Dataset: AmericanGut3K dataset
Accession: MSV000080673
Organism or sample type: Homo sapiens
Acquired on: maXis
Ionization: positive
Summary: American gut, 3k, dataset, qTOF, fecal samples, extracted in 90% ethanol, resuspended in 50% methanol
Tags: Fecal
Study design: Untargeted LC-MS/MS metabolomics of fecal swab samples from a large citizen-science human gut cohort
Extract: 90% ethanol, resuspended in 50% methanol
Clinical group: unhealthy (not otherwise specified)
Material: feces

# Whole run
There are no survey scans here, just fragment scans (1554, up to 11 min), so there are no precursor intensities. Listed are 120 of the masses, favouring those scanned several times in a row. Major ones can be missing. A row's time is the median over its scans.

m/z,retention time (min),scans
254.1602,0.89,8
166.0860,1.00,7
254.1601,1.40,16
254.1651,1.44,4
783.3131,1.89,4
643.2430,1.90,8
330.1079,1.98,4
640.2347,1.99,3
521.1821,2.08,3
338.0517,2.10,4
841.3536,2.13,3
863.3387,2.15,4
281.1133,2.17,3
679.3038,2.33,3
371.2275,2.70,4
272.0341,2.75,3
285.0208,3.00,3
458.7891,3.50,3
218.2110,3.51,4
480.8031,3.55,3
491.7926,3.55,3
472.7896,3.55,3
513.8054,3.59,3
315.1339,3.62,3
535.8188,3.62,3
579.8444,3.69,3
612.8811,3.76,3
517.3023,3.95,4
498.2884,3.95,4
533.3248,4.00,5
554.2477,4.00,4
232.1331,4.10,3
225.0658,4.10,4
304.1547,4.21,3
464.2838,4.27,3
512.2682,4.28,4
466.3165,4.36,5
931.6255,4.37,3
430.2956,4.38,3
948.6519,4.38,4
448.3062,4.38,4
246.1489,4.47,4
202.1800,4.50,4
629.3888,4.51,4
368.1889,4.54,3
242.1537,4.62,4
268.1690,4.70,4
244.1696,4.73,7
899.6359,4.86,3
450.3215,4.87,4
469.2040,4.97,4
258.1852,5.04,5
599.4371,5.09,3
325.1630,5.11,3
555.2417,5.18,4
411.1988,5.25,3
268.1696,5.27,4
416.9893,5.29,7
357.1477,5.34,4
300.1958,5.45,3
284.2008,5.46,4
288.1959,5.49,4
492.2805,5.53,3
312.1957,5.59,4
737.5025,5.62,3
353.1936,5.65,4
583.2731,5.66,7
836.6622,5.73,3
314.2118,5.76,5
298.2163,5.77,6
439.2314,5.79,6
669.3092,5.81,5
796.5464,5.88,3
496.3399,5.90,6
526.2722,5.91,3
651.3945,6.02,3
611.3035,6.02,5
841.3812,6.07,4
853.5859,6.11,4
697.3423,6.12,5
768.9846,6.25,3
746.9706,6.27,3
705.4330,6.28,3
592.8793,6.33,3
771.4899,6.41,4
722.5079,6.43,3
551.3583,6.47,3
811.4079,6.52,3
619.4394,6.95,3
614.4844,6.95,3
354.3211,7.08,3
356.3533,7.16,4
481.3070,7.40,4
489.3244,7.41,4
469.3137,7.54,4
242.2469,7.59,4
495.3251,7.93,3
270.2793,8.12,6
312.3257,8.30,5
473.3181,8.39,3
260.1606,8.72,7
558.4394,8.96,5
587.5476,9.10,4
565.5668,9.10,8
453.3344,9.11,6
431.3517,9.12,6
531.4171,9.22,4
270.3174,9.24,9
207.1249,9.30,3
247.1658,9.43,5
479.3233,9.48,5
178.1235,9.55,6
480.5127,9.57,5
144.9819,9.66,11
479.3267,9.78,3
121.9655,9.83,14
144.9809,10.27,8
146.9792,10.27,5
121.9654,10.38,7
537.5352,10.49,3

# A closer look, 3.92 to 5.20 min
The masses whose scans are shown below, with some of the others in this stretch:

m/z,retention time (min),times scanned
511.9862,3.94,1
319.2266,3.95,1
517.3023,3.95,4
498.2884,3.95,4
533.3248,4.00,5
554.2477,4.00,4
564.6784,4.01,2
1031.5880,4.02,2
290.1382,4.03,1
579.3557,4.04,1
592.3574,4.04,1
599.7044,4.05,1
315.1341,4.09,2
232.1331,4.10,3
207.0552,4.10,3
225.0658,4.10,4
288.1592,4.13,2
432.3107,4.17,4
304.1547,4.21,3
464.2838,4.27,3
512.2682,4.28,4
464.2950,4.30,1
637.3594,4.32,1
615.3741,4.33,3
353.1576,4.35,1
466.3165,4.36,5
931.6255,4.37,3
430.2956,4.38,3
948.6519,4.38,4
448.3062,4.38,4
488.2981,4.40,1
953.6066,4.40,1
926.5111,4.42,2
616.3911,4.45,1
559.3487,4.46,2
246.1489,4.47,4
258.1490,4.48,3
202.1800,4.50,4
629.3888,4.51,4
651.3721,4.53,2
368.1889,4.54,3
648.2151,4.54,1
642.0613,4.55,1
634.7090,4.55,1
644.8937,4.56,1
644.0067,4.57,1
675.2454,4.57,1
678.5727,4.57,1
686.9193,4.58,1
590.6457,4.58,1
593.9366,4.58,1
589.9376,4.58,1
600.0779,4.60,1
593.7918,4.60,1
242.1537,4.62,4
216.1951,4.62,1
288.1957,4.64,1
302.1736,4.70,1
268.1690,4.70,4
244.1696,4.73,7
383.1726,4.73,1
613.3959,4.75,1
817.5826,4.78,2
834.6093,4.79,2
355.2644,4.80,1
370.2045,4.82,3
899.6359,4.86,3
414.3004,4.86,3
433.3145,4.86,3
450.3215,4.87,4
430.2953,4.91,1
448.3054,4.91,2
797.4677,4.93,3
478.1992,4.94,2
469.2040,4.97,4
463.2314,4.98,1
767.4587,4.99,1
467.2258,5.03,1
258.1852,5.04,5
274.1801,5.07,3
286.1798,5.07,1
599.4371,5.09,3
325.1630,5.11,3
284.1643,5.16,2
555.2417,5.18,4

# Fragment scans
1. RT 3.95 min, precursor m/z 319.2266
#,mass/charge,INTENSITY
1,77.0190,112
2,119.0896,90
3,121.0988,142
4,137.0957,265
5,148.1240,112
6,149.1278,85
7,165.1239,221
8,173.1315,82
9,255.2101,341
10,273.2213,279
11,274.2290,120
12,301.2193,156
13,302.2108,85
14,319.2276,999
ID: Composition C20H31O3+; not identified further.

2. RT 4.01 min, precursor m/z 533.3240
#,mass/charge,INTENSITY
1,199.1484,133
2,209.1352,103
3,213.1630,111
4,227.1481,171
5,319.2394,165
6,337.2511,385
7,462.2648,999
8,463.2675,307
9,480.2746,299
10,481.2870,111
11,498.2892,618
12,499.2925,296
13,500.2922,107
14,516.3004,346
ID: Likely Taurocholic acid, CC(CCC(=O)NCCS(=O)(=O)O)C1CCC2C3C(O)CC4CC(O)CCC4(C)C3CC(O)C12C or a close isomer (C26H45NO7S, [M+NH4]+).

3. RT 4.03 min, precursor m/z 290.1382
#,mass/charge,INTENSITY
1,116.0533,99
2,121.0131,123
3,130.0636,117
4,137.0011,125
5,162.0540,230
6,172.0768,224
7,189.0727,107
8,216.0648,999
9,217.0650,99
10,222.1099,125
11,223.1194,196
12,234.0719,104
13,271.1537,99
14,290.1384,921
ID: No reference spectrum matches. Candidate ion formulas, none certain: C16H20NO4+ 0.20.

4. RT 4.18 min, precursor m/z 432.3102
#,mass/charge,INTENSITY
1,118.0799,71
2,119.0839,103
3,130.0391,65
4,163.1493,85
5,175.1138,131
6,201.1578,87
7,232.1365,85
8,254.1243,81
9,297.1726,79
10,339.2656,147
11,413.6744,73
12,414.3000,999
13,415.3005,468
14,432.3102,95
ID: Composition C26H42NO4+; not identified further.
Fragment ions: 414.3000: C26H40NO3+ (loss of H2O) | 432.3102: C26H42NO4+ precursor

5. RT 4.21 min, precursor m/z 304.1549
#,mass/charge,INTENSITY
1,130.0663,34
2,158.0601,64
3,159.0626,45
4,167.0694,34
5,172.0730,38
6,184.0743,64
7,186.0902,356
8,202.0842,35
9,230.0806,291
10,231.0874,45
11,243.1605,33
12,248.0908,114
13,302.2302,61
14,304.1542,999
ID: Tentative composition C17H22NO4+.
Fragment ions: 158.0601: C10H8NO+ | 167.0694: C9H11O3+ | 186.0902: C12H12NO+ | 230.0806: C13H12NO3+ (loss of C4H10O) | 248.0908: C13H14NO4+ (loss of C4H8) | 304.1542: C17H22NO4+ precursor

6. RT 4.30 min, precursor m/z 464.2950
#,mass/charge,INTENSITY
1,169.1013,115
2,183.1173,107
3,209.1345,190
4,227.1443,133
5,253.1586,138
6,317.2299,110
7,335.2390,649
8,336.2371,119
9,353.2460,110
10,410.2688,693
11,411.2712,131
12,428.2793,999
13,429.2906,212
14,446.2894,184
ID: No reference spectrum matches. Formula: undetermined. Fragments with one fitting formula: 169.1013 C13H13+.

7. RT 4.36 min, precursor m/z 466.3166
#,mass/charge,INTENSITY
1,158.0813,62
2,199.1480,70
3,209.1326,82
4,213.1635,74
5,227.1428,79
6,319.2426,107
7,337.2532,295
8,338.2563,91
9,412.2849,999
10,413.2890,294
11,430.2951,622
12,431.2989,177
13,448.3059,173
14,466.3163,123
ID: Putatively glycocholic acid (C26H43NO6, [M+H]+): CC(CCC(=O)NCC(=O)O)C1CCC2C3C(O)CC4CC(O)CCC4(C)C3CC(O)C12C.
Fragment ions: 158.0813: C7H12NO3+ (*C(C)CCC(=O)NCC(=O)O) | 199.1480: C15H19+ | 209.1326: C16H17+ | 213.1635: C16H21+ | 227.1428: C16H19O+ | 412.2849: C26H38NO3+ (loss of 3 H2O) | 430.2951: C26H40NO4+ (loss of 2 H2O) | 448.3059: C26H42NO5+ (loss of H2O) | 466.3163: C26H44NO6+ precursor

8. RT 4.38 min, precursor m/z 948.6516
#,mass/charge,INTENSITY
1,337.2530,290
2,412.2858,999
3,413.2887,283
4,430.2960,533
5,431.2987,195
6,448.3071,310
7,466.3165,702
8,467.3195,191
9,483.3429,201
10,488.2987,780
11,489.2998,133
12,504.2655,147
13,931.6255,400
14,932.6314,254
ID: Elutes with scan 7, and the two masses fit one molecule, C26H43NO6, as [M+H]+ there and [2M+NH4]+ here. The ion is then C52H90N3O12+.
Fragment ions: 412.2858: C29H36N2+• | 430.2960: C29H38N2O+• | 448.3071: C29H40N2O2+• | 466.3165: C26H44NO6+ | 483.3429: C26H47N2O6+ | 488.2987: C28H42NO6+ | 931.6255: C52H87N2O12+ (loss of NH3) | 932.6314: C52H88N2O12+•

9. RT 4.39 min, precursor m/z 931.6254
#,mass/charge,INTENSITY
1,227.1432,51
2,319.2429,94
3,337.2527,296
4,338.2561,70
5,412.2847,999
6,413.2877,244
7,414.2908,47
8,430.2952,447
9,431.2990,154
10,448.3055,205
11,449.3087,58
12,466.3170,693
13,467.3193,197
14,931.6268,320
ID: Appears at about the same time as scan 7, and the two masses fit one molecule, C26H43NO6, as [M+H]+ there and [2M+H]+ here. That would make the ion C52H87N2O12+.
Fragment ions: 227.1432: C16H19O+ | 337.2527: C24H33O+ | 412.2847: C26H38NO3+ | 430.2952: C26H40NO4+ | 448.3055: C26H42NO5+ | 466.3170: C29H42N2O3+• | 931.6268: C52H87N2O12+ precursor

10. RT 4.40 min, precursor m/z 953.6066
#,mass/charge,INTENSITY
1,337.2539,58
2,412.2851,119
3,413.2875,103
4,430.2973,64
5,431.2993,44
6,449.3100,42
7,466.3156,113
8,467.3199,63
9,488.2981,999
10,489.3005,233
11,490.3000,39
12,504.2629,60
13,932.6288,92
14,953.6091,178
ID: Comes out with scan 7, and the two masses fit one molecule, C26H43NO6, as [M+H]+ there and [2M+Na]+ here. That would make the ion C52H86N2NaO12+.
Fragment ions: 412.2851: C27H37N2Na+• | 413.2875: C21H42NaO6+ | 431.2993: C23H43O7+ | 449.3100: C23H45O8+ | 466.3156: C26H44NO6+ | 467.3199: C23H47O9+ | 488.2981: C26H43NNaO6+ | 953.6091: C52H86N2NaO12+ precursor

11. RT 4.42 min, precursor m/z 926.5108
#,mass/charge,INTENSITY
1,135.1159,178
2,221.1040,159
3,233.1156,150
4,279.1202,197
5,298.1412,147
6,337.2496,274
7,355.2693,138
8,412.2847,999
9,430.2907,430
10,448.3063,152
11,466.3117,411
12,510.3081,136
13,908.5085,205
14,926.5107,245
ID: Nystatin, CC1C=CC=CCCC=CC=CC=CC=CC(OC2OC(C)C(O)C(N)C2O)CC2OC(O)(CC(O)C(O)CCC(O)CC(O)CC(O)CC(=O)OC(C)C(C)C1O)CC(O)C2C(=O)O or a close isomer (C47H75NO17, [M+H]+).
Candidates for C47H75NO17 [M+H]+, with the chance of each: Nystatin, CC1C=CC=CCCC=CC=CC=CC=CC(OC2OC(C)C(O)C(N)C2O)CC2OC(O)(CC(O)C(O)CCC(O)CC(O)CC(O)CC(=O)OC(C)C(C)C1O)CC(O)C2C(=O)O (48%) | CC1C=CC=CCCC=CC=CC=CC=CC(OC2OC(C)C(O)C(N)C2O)CC(O)C(C(=O)O)C(O)CC(=O)CC(O)C(O)CCC(O)CC(O)CC(O)CC(=O)OC(C)C(C)C1O (14%) | Amphotericin A, CC1C=CC=CCCC=CC=CC=CC=CC(OC2OC(C)C(O)C(N)C2O)CC2OC(O)(CC(O)CC(O)C(O)CCC(O)CC(O)CC(=O)OC(C)C(C)C1O)CC(O)C2C(=O)O (13%) | CC1C=CC=CCCC=CC=CC=CC=CCC(OC2OC(C)C(O)C(N)C2O)C2OC(O)(CC(O)C(O)CCC(O)CC(O)CC(O)CC(=O)OC(C)C(C)C1O)CC(O)C2C(=O)O (7%) | other (18%)
Fragment ions: 135.1159: C10H15+ | 221.1040: C12H15NO3+• | 298.1412: C15H22O6+• | 412.2847: C26H38NO3+ | 926.5107: C47H76NO17+ precursor

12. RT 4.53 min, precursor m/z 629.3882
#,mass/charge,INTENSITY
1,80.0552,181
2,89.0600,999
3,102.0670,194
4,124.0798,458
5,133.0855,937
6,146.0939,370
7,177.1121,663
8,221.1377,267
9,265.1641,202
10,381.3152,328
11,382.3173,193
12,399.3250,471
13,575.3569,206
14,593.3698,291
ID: Ion C33H57O11+, likely [M+H]+ of C33H56O11; structure open.
Candidates for C33H56O11 [M+H]+, with the chance of each: CC(CC(CC(C)(C)O)OC1OC(C(=O)O)C(O)C(O)C1O)C1CCC2C3C(O)CC4CC(O)CCC4(C)C3CC(O)C12C (10%) | other (90%)
Fragment ions: 89.0600: C4H9O2+ | 133.0855: C6H13O3+ | 177.1121: C8H17O4+ | 221.1377: C10H21O5+ | 265.1641: C12H25O6+ | 399.3250: C27H43O2+ | 575.3569: C33H51O8+ (loss of 3 H2O)

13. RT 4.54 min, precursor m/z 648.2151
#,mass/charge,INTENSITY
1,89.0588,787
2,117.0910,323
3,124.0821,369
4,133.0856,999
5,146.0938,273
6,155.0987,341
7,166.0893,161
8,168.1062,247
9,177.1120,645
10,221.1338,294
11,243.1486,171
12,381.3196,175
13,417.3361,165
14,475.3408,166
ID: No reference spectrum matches. Formula: undetermined. Fragments with one fitting formula: 133.0856 C6H13O3+, 117.0910 C6H13O2+. Often a marker: 133.0856 (polyethylene glycol unit); isomers are possible.

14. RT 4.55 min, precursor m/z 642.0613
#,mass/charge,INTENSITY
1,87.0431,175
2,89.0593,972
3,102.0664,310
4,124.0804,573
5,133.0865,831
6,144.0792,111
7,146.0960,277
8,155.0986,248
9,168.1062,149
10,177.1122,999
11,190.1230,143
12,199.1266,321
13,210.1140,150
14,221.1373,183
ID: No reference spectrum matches. Formula: undetermined. Fragments with one fitting formula: 146.0960 C10H12N+, 102.0664 C3H8N3O+, 89.0593 C4H9O2+. Often a marker: 89.0593 (polyethylene glycol unit); isomers are possible.

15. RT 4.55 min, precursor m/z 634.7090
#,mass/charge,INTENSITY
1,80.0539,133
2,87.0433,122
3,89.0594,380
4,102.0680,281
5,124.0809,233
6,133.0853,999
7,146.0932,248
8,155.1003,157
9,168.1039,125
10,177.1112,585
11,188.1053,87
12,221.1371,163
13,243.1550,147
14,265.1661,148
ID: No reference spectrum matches. Formula: undetermined. Fragments with one fitting formula: 133.0853 C6H13O3+, 89.0594 C4H9O2+. Often a marker: 133.0853 (polyethylene glycol unit), 89.0594 (polyethylene glycol unit); isomers are possible.

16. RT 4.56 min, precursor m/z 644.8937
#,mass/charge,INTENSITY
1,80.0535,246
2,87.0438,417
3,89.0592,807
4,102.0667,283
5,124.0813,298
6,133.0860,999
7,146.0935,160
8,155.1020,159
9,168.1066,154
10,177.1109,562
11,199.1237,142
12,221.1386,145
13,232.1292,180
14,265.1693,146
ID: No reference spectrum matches. Formula: undetermined. Fragments with one fitting formula: 133.0860 C6H13O3+, 89.0592 C4H9O2+, 87.0438 C4H7O2+. Often a marker: 133.0860 (polyethylene glycol unit), 89.0592 (polyethylene glycol unit); isomers are possible.

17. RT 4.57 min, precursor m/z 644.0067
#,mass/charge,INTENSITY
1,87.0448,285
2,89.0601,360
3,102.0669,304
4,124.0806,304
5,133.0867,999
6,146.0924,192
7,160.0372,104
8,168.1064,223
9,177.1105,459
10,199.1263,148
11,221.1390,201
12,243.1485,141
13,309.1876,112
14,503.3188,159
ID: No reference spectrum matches. Formula: undetermined. Fragments with one fitting formula: 146.0924 C5H12N3O2+.

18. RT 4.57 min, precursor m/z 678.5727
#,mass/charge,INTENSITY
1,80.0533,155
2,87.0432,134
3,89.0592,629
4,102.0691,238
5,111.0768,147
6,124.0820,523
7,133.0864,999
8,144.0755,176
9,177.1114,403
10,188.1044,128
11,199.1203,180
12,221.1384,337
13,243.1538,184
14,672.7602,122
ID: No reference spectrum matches. Formula: undetermined. Fragments with one fitting formula: 89.0592 C4H9O2+. Often a marker: 89.0592 (polyethylene glycol unit); isomers are possible.

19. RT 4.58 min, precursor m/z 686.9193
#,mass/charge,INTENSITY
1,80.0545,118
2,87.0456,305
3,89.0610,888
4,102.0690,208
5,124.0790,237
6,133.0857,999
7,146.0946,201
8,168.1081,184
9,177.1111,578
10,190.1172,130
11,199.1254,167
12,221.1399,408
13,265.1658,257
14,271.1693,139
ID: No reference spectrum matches. Formula: undetermined. Fragments with one fitting formula: 133.0857 C6H13O3+. Often a marker: 133.0857 (polyethylene glycol unit); isomers are possible.

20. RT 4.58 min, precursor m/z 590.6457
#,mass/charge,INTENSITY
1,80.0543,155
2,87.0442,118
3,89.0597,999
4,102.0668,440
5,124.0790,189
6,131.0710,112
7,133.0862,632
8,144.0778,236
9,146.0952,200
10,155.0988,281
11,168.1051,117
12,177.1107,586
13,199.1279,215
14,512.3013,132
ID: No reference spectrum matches. Formula: undetermined. Fragments with one fitting formula: 89.0597 C4H9O2+, 87.0442 C4H7O2+. Often a marker: 89.0597 (polyethylene glycol unit); isomers are possible.

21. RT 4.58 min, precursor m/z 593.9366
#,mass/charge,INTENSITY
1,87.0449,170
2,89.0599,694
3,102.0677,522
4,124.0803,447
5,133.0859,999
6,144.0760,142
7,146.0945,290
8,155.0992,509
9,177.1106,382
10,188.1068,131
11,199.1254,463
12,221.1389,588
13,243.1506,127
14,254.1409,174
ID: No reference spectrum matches. Formula: undetermined. Fragments with one fitting formula: 144.0760 C5H10N3O2+, 133.0859 C6H13O3+, 89.0599 C4H9O2+. Often a marker: 133.0859 (polyethylene glycol unit), 89.0599 (polyethylene glycol unit); isomers are possible.

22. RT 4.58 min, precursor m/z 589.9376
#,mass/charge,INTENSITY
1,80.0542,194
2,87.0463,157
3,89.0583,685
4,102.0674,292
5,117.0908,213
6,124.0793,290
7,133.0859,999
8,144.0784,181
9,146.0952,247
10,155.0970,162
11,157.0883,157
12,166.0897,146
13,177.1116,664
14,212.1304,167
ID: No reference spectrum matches. Formula: undetermined. Fragments with one fitting formula: 133.0859 C6H13O3+, 117.0908 C6H13O2+. Often a marker: 133.0859 (polyethylene glycol unit); isomers are possible.

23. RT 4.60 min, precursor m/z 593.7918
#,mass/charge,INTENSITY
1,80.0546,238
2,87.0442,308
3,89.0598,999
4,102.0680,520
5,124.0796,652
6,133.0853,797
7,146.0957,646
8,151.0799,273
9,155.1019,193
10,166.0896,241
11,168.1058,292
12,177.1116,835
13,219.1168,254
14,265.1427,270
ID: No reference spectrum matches. Formula: undetermined. Fragments with one fitting formula: 146.0957 C10H12N+, 133.0853 C6H13O3+, 89.0598 C4H9O2+, 87.0442 C4H7O2+. Often a marker: 133.0853 (polyethylene glycol unit), 89.0598 (polyethylene glycol unit); isomers are possible.

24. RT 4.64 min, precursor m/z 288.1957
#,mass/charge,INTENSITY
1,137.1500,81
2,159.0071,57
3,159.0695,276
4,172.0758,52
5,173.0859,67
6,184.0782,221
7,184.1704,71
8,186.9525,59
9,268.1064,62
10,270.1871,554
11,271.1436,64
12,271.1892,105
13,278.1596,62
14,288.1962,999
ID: Composition C18H26NO2+; not identified further. A better scan would help confirm this.

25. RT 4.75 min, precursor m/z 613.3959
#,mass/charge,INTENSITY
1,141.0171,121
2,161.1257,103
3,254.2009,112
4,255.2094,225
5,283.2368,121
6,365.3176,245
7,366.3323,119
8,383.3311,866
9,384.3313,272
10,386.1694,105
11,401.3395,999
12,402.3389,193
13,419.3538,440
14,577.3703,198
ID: Composition C33H57O10+; not identified further. A better scan would help confirm this.

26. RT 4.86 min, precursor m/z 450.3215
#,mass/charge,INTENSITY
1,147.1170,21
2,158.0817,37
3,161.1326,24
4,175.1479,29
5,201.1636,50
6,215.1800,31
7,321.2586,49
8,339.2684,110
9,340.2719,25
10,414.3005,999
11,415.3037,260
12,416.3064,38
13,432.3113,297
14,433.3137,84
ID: C26H43NO5, seen as [M+H]+. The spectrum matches Glycoursodeoxycholic acid, CC(CCC(=O)NCC(=O)O)C1CCC2C3C(O)CC4CC(O)CCC4(C)C3CCC12C (MSI level 2).
Fragment ions: 147.1170: C11H15+ | 158.0817: C7H12NO3+ (*C(C)CCC(=O)NCC(=O)O) | 161.1326: C12H17+ | 175.1479: C13H19+ | 201.1636: C15H21+ | 339.2684: C24H35O+ | 414.3005: C26H40NO3+ (loss of 2 H2O)

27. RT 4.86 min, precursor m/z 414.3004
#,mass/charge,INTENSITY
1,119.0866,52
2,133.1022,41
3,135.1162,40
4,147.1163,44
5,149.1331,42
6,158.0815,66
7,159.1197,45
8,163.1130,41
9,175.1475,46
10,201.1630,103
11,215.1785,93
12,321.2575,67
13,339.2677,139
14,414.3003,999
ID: Composition C26H40NO3+; not identified further. Class: Steroids and steroid derivatives. May be an in-source fragment.
Fragment ions: 135.1162: C10H15+ | 147.1163: C11H15+ | 149.1331: C11H17+ | 158.0815: C7H12NO3+ | 175.1475: C13H19+ | 201.1630: C15H21+ | 215.1785: C16H23+ | 321.2575: C24H33+ (loss of C2H7NO3) | 339.2677: C24H35O+ (loss of C2H5NO2) | 414.3003: C26H40NO3+ precursor

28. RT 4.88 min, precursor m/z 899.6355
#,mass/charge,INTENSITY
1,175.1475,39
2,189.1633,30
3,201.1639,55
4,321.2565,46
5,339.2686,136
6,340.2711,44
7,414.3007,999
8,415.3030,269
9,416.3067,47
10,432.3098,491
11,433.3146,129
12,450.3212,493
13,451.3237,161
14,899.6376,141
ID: Comes out with scan 26, and the two masses fit one molecule, C26H43NO5, as [M+H]+ there and [2M+H]+ here. So this ion is probably C52H87N2O10+.

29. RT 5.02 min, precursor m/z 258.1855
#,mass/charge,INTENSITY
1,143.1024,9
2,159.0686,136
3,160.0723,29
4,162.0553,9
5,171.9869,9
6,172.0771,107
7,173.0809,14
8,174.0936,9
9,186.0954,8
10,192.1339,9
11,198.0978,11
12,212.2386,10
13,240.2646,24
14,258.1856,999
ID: Composition C17H24NO+; not identified further. A better scan would help confirm this.

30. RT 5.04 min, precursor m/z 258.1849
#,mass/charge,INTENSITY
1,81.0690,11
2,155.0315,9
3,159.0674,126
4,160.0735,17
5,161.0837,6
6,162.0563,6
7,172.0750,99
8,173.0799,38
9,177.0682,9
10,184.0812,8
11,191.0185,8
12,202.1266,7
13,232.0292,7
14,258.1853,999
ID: Ion C17H24NO+, likely [M+H]+ of C17H23NO; structure open. A better scan would help confirm this.
Candidates for C17H23NO [M+H]+, with the chance of each: 2-n-octyl-4-hydroxyquinoline, CCCCCCCCc1cc(=O)c2ccccc2[nH]1 (29%) | 2-(5-methylheptyl)-1H-quinolin-4-one, CCC(C)CCCCc1cc(=O)c2ccccc2[nH]1 (14%) | 2-(6-methylheptyl)-1H-quinolin-4-one, CC(C)CCCCCc1cc(=O)c2ccccc2[nH]1 (5%) | 2-(4-methylheptyl)-1H-quinolin-4-one, CCCC(C)CCCc1cc(=O)c2ccccc2[nH]1 (3%) | other (49%)
Fragment ions: 81.0690: C6H9+ | 159.0674: C10H9NO+• | 172.0750: C11H10NO+ (loss of C6H14) | 258.1853: C17H24NO+ precursor

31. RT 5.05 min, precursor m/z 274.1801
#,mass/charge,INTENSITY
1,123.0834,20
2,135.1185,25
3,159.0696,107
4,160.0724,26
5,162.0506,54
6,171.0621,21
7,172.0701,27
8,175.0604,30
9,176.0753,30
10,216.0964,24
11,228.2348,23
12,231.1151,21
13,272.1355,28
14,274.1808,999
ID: Tentative composition C17H24NO2+.

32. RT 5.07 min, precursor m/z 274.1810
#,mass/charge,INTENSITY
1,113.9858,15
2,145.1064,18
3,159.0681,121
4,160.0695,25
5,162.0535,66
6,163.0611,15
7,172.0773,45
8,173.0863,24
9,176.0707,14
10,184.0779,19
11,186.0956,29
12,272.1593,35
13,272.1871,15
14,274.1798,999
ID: Composition C17H24NO2+; not identified further. A better scan would help confirm this.

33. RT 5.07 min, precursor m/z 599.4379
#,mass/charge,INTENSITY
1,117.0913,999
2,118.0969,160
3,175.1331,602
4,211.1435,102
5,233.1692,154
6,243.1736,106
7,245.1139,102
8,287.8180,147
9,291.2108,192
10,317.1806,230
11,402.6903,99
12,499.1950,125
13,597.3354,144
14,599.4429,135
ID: Likely PPG (10), CC(O)COC(C)COC(C)COC(C)COC(C)COC(C)COC(C)COC(C)COC(C)COC(C)CO or a close isomer (C30H62O11, [M+H]+). A better scan would help confirm this.
Candidates for C30H62O11 [M+H]+, with the chance of each: PPG (10), CC(O)COC(C)COC(C)COC(C)COC(C)COC(C)COC(C)COC(C)COC(C)COC(C)CO (42%) | CC(O)COC(C)COC(C)COC(C)COC(C)COCC(C)OCC(C)OCC(C)OCC(C)OCC(C)O (14%) | other (44%)
Fragment ions: 117.0913: C6H13O2+ | 175.1331: C9H19O3+ | 243.1736: C17H23O+ | 291.2108: C22H27+

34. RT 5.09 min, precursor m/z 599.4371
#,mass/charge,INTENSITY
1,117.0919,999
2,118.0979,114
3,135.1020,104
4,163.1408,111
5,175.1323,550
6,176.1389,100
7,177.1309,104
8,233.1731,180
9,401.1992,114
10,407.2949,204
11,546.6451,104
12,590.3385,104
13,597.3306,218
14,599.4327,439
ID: Tentative composition C30H63O11+.

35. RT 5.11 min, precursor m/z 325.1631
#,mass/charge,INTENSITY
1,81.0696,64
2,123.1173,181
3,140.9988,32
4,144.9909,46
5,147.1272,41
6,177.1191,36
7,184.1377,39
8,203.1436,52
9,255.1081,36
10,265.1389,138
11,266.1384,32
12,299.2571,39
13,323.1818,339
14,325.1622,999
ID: Tentative composition C15H26NaO6+. A better scan would help confirm this.

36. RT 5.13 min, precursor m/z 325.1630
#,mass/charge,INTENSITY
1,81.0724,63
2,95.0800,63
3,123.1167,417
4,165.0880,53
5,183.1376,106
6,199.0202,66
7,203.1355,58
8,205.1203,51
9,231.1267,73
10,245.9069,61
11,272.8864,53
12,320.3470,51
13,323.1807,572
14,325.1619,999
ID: Tentative composition C15H26NaO6+. A better scan would help confirm this.

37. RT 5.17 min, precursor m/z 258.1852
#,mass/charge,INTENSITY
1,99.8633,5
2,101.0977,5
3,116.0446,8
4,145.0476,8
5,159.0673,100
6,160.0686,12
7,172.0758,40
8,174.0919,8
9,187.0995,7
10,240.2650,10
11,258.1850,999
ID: [M+H]+ of C17H23NO; best candidate, uncertain: 2-n-octyl-4-hydroxyquinoline, CCCCCCCCc1cc(=O)c2ccccc2[nH]1.
Candidates for C17H23NO [M+H]+, with the chance of each: 2-n-octyl-4-hydroxyquinoline, CCCCCCCCc1cc(=O)c2ccccc2[nH]1 (59%) | 2-(6-methylheptyl)-1H-quinolin-4-one, CC(C)CCCCCc1cc(=O)c2ccccc2[nH]1 (5%) | 2-(4-methylheptyl)-1H-quinolin-4-one, CCCC(C)CCCc1cc(=O)c2ccccc2[nH]1 (4%) | other (32%)
Fragment ions: 159.0673: C10H9NO+• | 172.0758: C11H10NO+ (loss of C6H14) | 174.0919: C11H12NO+ (loss of C6H12) | 258.1850: C17H24NO+ precursor

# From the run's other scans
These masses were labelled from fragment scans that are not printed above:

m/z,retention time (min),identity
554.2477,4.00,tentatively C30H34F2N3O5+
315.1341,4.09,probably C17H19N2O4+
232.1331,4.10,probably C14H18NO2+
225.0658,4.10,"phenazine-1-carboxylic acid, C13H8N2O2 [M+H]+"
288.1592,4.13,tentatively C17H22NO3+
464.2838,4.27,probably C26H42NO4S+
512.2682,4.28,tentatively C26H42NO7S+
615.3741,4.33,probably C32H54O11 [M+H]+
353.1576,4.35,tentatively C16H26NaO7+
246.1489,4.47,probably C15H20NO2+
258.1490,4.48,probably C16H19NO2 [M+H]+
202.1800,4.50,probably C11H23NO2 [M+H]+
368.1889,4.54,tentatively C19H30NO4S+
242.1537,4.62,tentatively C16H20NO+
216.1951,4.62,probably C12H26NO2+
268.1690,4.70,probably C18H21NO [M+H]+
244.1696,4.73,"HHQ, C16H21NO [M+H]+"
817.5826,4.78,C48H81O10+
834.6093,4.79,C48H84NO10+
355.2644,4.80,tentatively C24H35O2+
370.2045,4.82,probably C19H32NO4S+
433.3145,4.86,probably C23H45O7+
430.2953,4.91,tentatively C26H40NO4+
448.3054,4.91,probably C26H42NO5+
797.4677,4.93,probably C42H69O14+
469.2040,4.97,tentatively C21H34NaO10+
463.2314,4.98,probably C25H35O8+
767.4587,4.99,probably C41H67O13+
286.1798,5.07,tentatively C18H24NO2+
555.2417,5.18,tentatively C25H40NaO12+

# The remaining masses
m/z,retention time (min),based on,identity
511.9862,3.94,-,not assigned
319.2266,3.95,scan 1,probably C20H31O3+
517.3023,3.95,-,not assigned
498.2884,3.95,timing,probably [M+H-H2O]+ of the molecule that gives 533.3248 (likely Taurocholic acid or an isomer)
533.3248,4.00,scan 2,"likely Taurocholic acid or an isomer, C26H45NO7S [M+NH4]+"
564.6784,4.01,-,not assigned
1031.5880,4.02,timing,probably [2M+H]+ of the molecule that gives 533.3248 (likely Taurocholic acid or an isomer)
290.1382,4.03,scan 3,not assigned
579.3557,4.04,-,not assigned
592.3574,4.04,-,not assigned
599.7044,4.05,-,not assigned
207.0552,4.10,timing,probably [M+H-H2O]+ of the molecule that gives 225.0658 (phenazine-1-carboxylic acid)
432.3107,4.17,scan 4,C26H42NO4+
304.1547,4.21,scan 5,tentatively C17H22NO4+
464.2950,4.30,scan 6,not assigned
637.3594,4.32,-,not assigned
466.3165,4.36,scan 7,"putatively glycocholic acid, C26H43NO6 [M+H]+"
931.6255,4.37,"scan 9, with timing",probably [2M+H]+ of the molecule that gives 466.3165 (putatively glycocholic acid)
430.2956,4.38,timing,probably [M+H-2H2O]+ of the molecule that gives 466.3165 (putatively glycocholic acid)
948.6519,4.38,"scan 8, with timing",probably [2M+NH4]+ of the molecule that gives 466.3165 (putatively glycocholic acid)
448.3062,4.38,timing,probably [M+H-H2O]+ of the molecule that gives 466.3165 (putatively glycocholic acid)
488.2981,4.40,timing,probably [M+Na]+ of the molecule that gives 466.3165 (putatively glycocholic acid)
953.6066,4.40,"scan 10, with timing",probably [2M+Na]+ of the molecule that gives 466.3165 (putatively glycocholic acid)
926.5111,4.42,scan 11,"Nystatin or an isomer, C47H75NO17 [M+H]+"
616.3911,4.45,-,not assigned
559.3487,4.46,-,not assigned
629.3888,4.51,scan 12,probably C33H56O11 [M+H]+
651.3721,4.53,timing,probably [M+Na]+ of the molecule that gives 629.3888 (C33H56O11)
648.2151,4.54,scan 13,not assigned
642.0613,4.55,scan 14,not assigned
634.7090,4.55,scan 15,not assigned
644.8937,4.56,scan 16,not assigned
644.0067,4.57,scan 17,not assigned
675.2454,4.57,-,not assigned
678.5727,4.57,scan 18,not assigned
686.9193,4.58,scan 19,not assigned
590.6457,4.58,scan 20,not assigned
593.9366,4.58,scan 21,not assigned
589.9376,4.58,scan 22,not assigned
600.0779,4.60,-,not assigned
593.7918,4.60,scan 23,not assigned
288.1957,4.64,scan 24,probably C18H26NO2+
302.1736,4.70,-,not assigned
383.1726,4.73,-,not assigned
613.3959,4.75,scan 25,probably C33H57O10+
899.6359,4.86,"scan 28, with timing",probably [2M+H]+ of the molecule that gives 450.3215 (putatively Glycoursodeoxycholic acid)
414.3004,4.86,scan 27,C26H40NO3+
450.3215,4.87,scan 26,"putatively Glycoursodeoxycholic acid, C26H43NO5 [M+H]+"
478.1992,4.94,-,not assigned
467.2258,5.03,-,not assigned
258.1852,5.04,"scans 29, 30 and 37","tentatively 2-n-octyl-4-hydroxyquinoline, C17H23NO [M+H]+"
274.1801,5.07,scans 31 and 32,tentatively C17H24NO2+
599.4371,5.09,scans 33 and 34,"likely PPG (10) or an isomer, C30H62O11 [M+H]+, usually a lab contaminant"
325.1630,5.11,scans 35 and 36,tentatively C15H26NaO6+
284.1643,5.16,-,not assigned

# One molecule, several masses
- At 4.00 min, 3 masses probably come from one molecule, likely Taurocholic acid or an isomer (C26H45NO7S): 533.3248 [M+NH4]+, 498.2884 [M+H-H2O]+ and 1031.5880 [2M+H]+.
- At 4.10 min, 2 masses probably come from one molecule, phenazine-1-carboxylic acid (C13H8N2O2): 225.0658 [M+H]+ and 207.0552 [M+H-H2O]+.
- At 4.36 min, 7 masses probably come from one molecule, putatively glycocholic acid (C26H43NO6): 466.3165 [M+H]+, 488.2981 [M+Na]+, 448.3062 [M+H-H2O]+, 430.2956 [M+H-2H2O]+, 931.6255 [2M+H]+, 953.6066 [2M+Na]+ and 948.6519 [2M+NH4]+.
- At 4.51 min, 2 masses probably come from one molecule, C33H56O11: 629.3888 [M+H]+ and 651.3721 [M+Na]+.
- At 4.87 min, 2 masses probably come from one molecule, putatively Glycoursodeoxycholic acid (C26H43NO5): 450.3215 [M+H]+ and 899.6359 [2M+H]+.